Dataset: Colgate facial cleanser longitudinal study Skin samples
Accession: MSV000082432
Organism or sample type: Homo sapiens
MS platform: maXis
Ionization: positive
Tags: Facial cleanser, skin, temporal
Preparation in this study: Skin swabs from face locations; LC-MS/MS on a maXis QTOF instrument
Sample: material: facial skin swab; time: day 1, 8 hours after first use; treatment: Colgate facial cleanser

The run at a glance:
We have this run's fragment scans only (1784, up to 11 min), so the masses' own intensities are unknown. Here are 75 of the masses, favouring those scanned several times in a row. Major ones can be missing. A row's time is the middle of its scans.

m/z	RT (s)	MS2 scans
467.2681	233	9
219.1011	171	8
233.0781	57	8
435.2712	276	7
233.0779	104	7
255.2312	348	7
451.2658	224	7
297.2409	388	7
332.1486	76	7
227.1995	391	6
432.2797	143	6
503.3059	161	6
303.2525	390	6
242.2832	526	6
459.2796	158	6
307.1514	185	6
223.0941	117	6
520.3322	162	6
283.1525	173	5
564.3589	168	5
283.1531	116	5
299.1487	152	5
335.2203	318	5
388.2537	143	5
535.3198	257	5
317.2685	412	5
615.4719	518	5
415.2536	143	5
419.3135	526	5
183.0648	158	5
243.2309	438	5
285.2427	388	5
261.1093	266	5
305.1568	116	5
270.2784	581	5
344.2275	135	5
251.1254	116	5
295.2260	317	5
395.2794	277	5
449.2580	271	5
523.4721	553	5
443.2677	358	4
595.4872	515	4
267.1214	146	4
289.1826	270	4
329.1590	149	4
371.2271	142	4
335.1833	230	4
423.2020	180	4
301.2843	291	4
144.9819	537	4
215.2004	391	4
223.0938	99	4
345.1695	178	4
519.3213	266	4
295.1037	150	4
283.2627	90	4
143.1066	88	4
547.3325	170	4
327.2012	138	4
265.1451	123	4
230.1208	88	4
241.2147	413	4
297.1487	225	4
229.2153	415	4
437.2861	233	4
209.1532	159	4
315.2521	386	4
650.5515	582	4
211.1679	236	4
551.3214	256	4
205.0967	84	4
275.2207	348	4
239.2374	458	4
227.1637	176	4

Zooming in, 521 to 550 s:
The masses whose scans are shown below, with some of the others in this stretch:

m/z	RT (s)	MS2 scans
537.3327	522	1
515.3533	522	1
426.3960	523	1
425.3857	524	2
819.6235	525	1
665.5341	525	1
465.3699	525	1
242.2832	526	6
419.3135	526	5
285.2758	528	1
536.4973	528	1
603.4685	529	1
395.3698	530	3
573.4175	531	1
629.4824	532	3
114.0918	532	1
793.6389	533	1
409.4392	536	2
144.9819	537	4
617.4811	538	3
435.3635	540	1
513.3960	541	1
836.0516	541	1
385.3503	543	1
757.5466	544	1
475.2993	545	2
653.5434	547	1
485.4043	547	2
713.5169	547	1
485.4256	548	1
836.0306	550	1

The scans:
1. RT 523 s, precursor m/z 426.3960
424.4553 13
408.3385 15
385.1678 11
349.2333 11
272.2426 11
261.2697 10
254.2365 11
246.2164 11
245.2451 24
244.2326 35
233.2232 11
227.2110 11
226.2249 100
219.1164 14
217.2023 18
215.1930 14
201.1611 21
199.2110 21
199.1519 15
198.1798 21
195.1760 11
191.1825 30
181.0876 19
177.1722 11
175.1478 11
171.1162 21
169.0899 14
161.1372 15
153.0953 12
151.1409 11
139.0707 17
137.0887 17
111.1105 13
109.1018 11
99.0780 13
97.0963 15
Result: Ion formula probably C26H52NO3+. This scan alone may not settle the call. Much of the strong signal is not assigned to this ion.

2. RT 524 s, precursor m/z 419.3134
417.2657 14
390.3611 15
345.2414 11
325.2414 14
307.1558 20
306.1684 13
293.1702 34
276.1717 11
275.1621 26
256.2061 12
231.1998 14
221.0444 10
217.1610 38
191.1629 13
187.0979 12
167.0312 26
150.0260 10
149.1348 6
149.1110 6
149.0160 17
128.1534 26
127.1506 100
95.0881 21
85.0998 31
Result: Ion formula probably C26H43O4+. This scan alone may not settle the call. Much of the strong signal is not assigned to this ion.

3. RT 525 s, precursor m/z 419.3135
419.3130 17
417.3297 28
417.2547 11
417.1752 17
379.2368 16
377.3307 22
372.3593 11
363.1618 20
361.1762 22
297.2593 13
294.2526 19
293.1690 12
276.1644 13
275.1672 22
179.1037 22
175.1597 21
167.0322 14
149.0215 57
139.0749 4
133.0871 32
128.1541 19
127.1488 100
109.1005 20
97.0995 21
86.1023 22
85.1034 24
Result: Ion formula C26H43O4+; adduct and structure open. This scan alone may not settle the call. Much of the strong signal is not assigned to this ion.

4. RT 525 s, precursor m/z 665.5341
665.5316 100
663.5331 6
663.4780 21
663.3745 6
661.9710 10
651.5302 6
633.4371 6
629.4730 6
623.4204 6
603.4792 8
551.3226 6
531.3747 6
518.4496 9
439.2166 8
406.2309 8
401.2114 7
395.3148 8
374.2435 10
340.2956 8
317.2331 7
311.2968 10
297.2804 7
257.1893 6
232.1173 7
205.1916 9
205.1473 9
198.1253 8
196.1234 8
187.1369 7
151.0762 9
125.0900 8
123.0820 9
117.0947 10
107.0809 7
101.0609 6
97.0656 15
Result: Small ions: 107.0809 C3H11N2O2+, 101.0609 C5H9O2+, 97.0656 C6H9O+. No confident formula. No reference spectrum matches.

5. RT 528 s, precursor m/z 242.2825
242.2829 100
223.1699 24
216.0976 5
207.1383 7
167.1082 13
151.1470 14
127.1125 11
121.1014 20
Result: Ion formula probably C16H36N+. This scan alone may not settle the call.

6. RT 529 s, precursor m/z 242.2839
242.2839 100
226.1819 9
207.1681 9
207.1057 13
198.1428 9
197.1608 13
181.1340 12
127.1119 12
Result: Ion formula C16H36N+; adduct and structure open.

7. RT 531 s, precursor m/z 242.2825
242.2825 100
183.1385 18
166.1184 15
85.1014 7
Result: Ion formula probably C16H36N+.

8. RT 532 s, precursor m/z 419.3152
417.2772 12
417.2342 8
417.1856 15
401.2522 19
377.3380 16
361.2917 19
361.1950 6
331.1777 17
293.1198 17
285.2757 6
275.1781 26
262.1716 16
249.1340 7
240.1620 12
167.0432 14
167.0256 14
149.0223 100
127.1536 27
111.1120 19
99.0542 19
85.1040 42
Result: Ion C26H43O4+, likely [M+H]+ of C26H42O4; structure open. Much of the strong signal is not assigned to this ion.

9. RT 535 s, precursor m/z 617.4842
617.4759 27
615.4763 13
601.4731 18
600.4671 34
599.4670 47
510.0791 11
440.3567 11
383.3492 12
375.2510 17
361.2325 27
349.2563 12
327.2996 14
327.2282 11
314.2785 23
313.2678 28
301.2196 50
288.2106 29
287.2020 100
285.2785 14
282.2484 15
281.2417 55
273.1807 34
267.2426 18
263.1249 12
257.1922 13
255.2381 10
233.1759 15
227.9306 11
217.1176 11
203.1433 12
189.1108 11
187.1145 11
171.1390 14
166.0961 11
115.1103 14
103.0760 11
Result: Small ions: 171.1390 C10H19O2+, 103.0760 C5H11O2+. No confident formula. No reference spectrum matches.

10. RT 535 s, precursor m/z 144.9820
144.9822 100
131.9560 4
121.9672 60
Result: Ion formula probably C5H2N2NaS+. This scan alone may not settle the call.

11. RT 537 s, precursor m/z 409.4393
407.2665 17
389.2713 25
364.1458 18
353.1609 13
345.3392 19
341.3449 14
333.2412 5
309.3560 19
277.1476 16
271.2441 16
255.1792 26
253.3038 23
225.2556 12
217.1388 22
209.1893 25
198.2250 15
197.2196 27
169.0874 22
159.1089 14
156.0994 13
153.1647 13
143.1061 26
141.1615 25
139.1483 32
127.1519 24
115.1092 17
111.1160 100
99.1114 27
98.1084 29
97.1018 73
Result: A weak lead: FOH 28:1, C28H56O, [M+H]+. Much of the strong signal is not assigned to this ion.

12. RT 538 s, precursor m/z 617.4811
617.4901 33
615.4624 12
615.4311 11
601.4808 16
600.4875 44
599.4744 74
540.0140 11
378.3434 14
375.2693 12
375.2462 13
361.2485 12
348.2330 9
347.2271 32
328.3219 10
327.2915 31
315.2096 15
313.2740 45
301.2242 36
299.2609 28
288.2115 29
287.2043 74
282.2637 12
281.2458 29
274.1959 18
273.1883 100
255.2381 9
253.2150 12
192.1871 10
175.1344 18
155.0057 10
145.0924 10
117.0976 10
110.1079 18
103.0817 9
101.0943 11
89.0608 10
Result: Ion formula probably C38H65O6+. This scan alone may not settle the call. Much of the strong signal is not assigned to this ion.

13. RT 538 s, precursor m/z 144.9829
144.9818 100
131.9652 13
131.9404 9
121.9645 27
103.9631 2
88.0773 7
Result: Ion formula C5H2N2NaS+; adduct and structure open.

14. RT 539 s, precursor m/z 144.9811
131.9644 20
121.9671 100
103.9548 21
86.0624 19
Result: Reads as inorganic or metal-containing ion.

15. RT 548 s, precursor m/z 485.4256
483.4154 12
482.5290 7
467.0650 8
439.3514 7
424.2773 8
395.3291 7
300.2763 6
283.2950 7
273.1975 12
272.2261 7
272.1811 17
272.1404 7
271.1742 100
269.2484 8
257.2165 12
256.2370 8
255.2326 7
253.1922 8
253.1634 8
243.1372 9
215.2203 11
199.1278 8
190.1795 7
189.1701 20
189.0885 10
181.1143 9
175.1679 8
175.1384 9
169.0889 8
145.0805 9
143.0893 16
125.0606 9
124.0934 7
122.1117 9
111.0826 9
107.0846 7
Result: Small ions: 125.0606 C7H9O2+. No confident formula. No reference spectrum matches.

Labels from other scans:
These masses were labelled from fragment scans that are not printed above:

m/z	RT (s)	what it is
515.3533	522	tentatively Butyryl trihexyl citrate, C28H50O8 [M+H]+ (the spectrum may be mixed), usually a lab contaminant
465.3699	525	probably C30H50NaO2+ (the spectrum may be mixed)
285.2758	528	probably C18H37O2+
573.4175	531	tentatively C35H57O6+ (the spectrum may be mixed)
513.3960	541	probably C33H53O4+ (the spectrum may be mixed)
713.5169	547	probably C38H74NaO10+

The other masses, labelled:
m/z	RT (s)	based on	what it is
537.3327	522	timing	probably [M+Na]+ of the molecule that gives 515.3533 (tentatively Butyryl trihexyl citrate), usually a lab contaminant
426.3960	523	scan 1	tentatively C26H52NO3+ (the spectrum may be mixed)
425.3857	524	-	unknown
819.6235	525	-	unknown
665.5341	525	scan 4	unknown
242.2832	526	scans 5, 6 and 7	tentatively C16H36N+
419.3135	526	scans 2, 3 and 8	probably C26H42O4 [M+H]+ (the spectrum may be mixed)
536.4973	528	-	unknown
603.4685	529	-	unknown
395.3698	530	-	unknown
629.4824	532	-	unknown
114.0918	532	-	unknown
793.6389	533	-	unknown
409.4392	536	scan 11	tentatively FOH 28:1, C28H56O [M+H]+ (the spectrum may be mixed)
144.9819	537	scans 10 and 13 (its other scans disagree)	tentatively C5H2N2NaS+
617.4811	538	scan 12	tentatively C38H65O6+ (the spectrum may be mixed)
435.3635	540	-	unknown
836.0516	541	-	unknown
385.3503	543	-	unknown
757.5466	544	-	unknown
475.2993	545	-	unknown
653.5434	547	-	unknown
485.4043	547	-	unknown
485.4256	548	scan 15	unknown
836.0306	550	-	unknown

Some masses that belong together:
- At 522 s, 2 masses probably come from one molecule, tentatively Butyryl trihexyl citrate (C28H50O8), usually a lab contaminant: 515.3533 [M+H]+ and 537.3327 [M+Na]+.